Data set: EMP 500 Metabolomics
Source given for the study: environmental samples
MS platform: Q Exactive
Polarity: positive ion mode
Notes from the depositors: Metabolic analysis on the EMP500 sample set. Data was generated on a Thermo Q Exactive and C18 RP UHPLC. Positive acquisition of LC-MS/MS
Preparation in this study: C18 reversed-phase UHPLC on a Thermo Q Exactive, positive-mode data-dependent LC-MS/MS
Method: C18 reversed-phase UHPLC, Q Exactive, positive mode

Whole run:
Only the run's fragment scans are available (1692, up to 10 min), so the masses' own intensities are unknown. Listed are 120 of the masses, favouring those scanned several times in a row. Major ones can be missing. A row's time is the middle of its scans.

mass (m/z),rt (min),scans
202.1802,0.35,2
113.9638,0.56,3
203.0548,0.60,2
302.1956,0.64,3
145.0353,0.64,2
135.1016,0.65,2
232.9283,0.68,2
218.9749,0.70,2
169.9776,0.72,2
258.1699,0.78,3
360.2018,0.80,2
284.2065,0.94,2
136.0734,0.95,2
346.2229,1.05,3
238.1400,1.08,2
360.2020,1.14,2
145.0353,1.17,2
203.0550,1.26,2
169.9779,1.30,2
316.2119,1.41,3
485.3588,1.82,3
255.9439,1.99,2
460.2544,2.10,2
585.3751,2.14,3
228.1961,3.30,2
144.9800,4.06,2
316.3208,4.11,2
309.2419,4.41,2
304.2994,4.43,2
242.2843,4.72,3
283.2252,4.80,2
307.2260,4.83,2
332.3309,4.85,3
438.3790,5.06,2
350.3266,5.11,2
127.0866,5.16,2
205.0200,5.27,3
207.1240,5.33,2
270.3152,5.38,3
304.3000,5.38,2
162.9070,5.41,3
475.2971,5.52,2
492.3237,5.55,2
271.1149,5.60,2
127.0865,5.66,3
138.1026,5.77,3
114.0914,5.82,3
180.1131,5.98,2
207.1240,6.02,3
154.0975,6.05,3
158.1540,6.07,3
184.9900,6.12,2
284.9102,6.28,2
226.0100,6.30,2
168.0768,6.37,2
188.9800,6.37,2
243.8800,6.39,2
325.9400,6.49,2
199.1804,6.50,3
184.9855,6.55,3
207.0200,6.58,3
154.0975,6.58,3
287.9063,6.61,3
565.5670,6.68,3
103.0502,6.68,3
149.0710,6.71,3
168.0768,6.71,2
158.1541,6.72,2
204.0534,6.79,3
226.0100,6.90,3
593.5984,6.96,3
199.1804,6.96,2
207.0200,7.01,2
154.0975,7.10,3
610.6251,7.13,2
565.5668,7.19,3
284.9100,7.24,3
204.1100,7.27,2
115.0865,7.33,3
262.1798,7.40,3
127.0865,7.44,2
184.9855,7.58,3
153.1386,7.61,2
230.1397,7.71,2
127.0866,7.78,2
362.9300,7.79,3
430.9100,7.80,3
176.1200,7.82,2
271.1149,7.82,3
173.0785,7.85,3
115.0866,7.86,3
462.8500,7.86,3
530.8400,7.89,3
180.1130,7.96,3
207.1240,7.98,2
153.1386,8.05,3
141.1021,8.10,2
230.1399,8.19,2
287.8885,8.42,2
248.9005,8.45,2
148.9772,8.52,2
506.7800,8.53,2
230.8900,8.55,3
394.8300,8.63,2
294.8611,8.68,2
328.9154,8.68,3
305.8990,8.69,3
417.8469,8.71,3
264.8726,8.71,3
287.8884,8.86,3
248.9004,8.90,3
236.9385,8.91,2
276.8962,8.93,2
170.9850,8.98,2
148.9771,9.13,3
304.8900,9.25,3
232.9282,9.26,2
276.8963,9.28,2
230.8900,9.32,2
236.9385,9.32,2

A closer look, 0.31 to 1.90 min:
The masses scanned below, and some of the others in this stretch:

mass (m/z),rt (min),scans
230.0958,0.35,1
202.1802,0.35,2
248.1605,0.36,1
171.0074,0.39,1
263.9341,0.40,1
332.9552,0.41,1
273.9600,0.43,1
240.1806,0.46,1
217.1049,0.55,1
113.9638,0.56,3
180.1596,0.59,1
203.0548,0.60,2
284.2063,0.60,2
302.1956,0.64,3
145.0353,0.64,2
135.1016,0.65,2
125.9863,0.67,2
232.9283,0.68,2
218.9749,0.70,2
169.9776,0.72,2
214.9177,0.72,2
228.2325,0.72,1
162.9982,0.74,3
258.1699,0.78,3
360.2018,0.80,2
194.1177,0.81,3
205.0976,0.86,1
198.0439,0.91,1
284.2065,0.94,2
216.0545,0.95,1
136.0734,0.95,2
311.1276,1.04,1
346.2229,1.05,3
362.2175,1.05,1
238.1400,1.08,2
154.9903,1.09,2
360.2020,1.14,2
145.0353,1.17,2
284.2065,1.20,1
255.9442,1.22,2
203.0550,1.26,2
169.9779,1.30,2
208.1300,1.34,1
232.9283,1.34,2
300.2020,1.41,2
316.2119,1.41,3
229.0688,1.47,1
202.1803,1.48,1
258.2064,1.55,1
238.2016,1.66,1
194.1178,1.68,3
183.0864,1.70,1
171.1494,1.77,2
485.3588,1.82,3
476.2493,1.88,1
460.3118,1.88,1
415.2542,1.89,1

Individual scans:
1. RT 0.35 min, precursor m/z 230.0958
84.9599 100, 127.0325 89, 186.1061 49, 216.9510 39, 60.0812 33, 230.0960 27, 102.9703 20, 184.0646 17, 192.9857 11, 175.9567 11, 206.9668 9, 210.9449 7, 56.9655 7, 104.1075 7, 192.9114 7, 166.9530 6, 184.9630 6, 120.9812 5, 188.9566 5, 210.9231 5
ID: Ion formula C9H16N3O2S+; adduct and structure open. Much of the strong signal is not assigned to this ion.

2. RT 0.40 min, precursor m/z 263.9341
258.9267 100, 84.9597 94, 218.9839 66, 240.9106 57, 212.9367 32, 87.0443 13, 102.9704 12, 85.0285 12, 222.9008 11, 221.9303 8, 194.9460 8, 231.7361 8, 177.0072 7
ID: Unassigned.

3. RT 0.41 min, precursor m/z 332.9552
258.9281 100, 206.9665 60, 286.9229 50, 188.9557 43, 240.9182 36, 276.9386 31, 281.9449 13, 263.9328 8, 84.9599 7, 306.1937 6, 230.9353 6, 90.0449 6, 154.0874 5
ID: Likely inorganic or metal-containing ion.

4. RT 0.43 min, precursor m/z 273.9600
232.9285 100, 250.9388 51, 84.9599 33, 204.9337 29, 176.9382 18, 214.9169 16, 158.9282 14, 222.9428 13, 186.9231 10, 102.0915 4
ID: Likely inorganic or metal-containing ion.

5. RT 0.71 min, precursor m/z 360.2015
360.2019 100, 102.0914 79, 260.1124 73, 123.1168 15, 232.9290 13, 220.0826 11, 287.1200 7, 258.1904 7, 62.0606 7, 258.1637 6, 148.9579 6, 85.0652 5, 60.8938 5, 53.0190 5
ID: Likely formula C17H29NO7 ([M+H]+, ion C17H30NO7+). This scan alone may not settle the call.
Chance of each structure for C17H29NO7 [M+H]+:
CC1(C)CC(OC(=O)CC(CC(=O)O)C(=O)O)CC(C)(C)N1CCO (in silico) (0.11)
not listed (0.89)
Fragment ions:
m/z 360.2019 C17H30NO7+ precursor
m/z 260.1124 C11H18NO6+
m/z 220.0826 C8H14NO6+
m/z 123.1168 C9H15+
m/z 102.0914 C5H12NO+
m/z 85.0652 C5H9O+
m/z 62.0606 C2H8NO+

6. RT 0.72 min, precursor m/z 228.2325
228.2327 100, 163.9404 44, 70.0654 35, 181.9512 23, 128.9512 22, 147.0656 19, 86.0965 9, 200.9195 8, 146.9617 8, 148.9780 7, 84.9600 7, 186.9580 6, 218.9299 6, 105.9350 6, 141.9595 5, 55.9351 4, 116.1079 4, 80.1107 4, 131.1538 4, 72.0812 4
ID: Tentative composition C14H30NO+. This scan alone may not settle the call.

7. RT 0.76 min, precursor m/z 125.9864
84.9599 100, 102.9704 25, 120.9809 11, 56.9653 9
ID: Reads as calcium adduct ion (CaC3H4NO2+).

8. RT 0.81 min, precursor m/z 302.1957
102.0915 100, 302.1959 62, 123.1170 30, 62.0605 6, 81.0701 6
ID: [M+H]+ of C15H27NO5; best candidate, uncertain: CC1(C)CC(OC(=O)CCC(=O)O)CC(C)(C)N1CCO.
Chance of each structure for C15H27NO5 [M+H]+:
CC1(C)CC(OC(=O)CCC(=O)O)CC(C)(C)N1CCO (0.66)
CC1(C)CC(O)CC(C)(C)N1CCOC(=O)CCC(=O)O (0.05)
CCON1C(C)(C)CC(OC(=O)CCC(=O)O)CC1(C)C (0.04)
CC(O)N1C(C)(C)CC(OC(=O)CCC(=O)O)CC1(C)C (0.03)
not listed (0.22)
Fragment ions:
m/z 302.1959 C15H28NO5+ precursor
m/z 123.1170 C9H15+
m/z 102.0915 C5H12NO+
m/z 81.0701 C6H9+
m/z 62.0605 C2H8NO+

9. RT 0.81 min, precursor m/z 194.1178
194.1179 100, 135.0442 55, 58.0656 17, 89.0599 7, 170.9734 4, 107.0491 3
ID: Likely formula C11H16NO2 ([M]+, ion C11H16NO2+).
Chance of each structure for C11H16NO2 [M]+:
(4-carboxyphenyl)methyl-trimethylazanium, C[N+](C)(C)Cc1ccc(C(=O)O)cc1 (0.57)
(3-carboxyphenyl)methyl-trimethylazanium, C[N+](C)(C)Cc1cccc(C(=O)O)c1 (0.06)
not listed (0.37)
Fragment ions:
m/z 194.1179 C11H16NO2+ precursor
m/z 135.0442 C8H7O2+ (C3H9N lost)
m/z 107.0491 C7H7O+ (C4H9NO lost)
m/z 58.0656 C3H8N+

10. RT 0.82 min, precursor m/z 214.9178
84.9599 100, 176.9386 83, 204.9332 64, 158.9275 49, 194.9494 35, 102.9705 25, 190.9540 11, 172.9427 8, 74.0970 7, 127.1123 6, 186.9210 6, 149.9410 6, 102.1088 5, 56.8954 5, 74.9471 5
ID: Likely inorganic or metal-containing ion.

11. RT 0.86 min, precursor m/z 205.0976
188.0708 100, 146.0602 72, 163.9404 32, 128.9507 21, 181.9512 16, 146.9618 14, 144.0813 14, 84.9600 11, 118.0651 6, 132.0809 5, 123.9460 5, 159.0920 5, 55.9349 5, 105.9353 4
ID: Likely Tryptophan, NC(Cc1c[nH]c2ccccc12)C(=O)O (C11H12N2O2, [M+H]+). Class: Indoles and derivatives.
Chance of each structure for C11H12N2O2 [M+H]+:
Tryptophan, NC(Cc1c[nH]c2ccccc12)C(=O)O (0.81)
not listed (0.19)
Fragment ions:
m/z 188.0708 C11H10NO2+ (NH3 lost)
m/z 159.0920 C10H11N2+ tryptophan immonium
m/z 146.0602 C9H8NO+ (C2H5NO lost)
m/z 144.0813 C10H10N+ (CH3NO2 lost)
m/z 132.0809 C9H10N+ (*Cc1c[nH]c2ccccc12)
m/z 118.0651 C8H8N+ (*c1c[nH]c2ccccc12)

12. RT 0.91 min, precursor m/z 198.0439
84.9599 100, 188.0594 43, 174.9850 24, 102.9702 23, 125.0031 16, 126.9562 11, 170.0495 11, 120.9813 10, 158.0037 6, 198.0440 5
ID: Reads as calcium adduct ion (CaC7H12NO3+).

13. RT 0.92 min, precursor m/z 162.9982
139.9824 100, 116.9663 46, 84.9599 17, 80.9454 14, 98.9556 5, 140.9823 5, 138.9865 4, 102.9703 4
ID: Likely inorganic or metal-containing ion. This scan alone may not settle the call.

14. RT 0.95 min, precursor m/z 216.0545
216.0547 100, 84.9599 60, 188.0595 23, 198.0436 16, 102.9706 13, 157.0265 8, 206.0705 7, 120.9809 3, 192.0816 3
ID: Reads as calcium adduct ion (CaC8H13N2ONa+).

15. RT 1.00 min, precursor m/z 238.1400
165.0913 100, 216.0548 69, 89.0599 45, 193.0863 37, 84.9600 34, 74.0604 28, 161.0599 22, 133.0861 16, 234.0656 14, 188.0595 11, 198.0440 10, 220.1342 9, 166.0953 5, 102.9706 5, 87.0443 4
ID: Small ions: 89.0599 C4H9O2+, 74.0604 C3H8NO+. Often a marker: 89.0599 (polyethylene glycol unit); isomers are possible.

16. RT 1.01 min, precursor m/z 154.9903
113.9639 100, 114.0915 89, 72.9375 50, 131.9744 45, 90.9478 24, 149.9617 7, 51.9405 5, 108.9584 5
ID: Reads as iron adduct ion (FeC4H7N2O+).

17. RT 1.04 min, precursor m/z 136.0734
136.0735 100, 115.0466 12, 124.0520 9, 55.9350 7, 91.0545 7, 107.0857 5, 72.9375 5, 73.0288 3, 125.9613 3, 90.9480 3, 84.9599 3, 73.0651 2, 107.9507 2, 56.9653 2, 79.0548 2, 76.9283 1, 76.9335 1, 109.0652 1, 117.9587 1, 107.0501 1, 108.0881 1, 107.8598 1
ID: Ion formula C6H11NNaO+; adduct and structure open. Another ion of the same compound would help confirm this.

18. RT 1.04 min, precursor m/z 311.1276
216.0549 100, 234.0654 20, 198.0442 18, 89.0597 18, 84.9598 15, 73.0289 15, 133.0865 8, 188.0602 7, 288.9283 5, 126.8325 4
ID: Small ions: 133.0865 C6H13O3+, 89.0597 C4H9O2+, 73.0289 C3H5O2+. Often a marker: 89.0597 (polyethylene glycol unit); isomers are possible.

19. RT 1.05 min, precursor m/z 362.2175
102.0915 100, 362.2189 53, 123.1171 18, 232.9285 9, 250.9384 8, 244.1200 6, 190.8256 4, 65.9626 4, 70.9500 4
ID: Ranked ion formulas (unconfirmed): C17H32NO7+, score 0.18; C18H36NO2S2+, score 0.08. Small ions: 123.1171 C9H15+.

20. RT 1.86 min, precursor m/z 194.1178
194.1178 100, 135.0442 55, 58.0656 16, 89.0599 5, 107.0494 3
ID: Likely formula C11H16NO2 ([M]+, ion C11H16NO2+).
Chance of each structure for C11H16NO2 [M]+:
(4-carboxyphenyl)methyl-trimethylazanium, C[N+](C)(C)Cc1ccc(C(=O)O)cc1 (0.57)
(3-carboxyphenyl)methyl-trimethylazanium, C[N+](C)(C)Cc1cccc(C(=O)O)c1 (0.06)
not listed (0.37)
Fragment ions:
m/z 194.1178 C11H16NO2+ precursor
m/z 135.0442 C8H7O2+ (C3H9N lost)
m/z 107.0494 C7H7O+ (C4H9NO lost)
m/z 58.0656 C3H8N+

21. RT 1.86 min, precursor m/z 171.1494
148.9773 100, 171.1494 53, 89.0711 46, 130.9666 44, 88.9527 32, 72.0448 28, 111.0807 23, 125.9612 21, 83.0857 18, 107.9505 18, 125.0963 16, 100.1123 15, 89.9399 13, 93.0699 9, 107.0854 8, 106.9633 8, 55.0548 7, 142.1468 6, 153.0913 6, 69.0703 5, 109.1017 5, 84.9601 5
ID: Likely formula C9H18N2O ([M+H]+, ion C9H19N2O+). Much of the strong signal is not assigned to this ion.

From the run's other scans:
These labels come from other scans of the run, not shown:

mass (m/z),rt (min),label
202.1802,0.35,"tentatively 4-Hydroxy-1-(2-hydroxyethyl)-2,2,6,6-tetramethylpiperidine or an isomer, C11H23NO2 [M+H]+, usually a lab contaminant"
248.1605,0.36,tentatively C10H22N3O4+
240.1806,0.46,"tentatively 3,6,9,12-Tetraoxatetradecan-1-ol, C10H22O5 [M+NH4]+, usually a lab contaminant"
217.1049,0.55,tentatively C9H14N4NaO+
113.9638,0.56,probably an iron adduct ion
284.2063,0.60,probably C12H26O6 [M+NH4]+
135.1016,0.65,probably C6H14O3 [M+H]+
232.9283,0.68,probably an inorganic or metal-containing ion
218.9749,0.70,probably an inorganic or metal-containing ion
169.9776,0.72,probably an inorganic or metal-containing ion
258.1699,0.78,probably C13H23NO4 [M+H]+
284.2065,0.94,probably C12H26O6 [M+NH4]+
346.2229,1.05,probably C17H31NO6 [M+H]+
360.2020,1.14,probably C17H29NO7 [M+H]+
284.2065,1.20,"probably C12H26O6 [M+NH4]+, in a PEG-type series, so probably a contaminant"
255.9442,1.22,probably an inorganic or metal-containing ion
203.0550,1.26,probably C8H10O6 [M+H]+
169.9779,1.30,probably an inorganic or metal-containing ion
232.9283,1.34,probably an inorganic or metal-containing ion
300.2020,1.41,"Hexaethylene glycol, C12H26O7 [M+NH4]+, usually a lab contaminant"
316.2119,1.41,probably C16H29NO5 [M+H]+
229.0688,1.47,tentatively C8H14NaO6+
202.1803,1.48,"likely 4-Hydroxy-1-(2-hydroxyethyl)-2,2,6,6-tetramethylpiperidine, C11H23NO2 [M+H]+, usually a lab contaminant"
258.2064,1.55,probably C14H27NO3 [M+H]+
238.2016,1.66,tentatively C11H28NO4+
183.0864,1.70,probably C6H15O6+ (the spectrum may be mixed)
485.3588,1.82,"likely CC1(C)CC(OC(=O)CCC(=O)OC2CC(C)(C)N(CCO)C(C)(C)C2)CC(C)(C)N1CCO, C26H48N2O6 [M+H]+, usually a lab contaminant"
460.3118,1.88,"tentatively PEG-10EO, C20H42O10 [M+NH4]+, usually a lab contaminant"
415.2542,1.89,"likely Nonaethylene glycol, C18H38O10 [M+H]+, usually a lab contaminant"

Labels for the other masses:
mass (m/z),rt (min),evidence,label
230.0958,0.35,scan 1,probably C9H16N3O2S+ (the spectrum may be mixed)
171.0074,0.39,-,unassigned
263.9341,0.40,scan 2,unassigned
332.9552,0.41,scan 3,probably an inorganic or metal-containing ion
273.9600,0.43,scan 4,probably an inorganic or metal-containing ion
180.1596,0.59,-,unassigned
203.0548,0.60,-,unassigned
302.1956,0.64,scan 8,"tentatively CC1(C)CC(OC(=O)CCC(=O)O)CC(C)(C)N1CCO, C15H27NO5 [M+H]+, usually a lab contaminant"
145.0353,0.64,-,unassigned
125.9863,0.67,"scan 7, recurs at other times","probably a calcium adduct ion (perhaps background, or a peak's tail)"
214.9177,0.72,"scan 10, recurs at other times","probably an inorganic or metal-containing ion (perhaps background, or a peak's tail)"
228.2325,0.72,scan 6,tentatively C14H30NO+
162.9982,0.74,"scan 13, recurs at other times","probably an inorganic or metal-containing ion (perhaps background, or a peak's tail)"
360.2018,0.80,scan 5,probably C17H29NO7 [M+H]+
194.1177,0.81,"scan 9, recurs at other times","probably C11H16NO2 [M]+ (perhaps background, or a peak's tail)"
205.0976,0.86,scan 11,"likely Tryptophan, C11H12N2O2 [M+H]+"
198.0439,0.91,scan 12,probably a calcium adduct ion
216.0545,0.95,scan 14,probably a calcium adduct ion
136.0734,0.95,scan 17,probably C6H11NNaO+
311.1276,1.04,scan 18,unassigned
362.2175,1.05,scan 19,unassigned
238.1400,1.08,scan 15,unassigned
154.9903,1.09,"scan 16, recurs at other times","probably an iron adduct ion (perhaps background, or a peak's tail)"
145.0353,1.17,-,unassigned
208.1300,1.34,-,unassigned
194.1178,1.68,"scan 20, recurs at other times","probably C11H16NO2 [M]+ (perhaps background, or a peak's tail)"
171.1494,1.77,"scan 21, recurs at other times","probably C9H18N2O [M+H]+ (the spectrum may be mixed) (perhaps background, or a peak's tail)"
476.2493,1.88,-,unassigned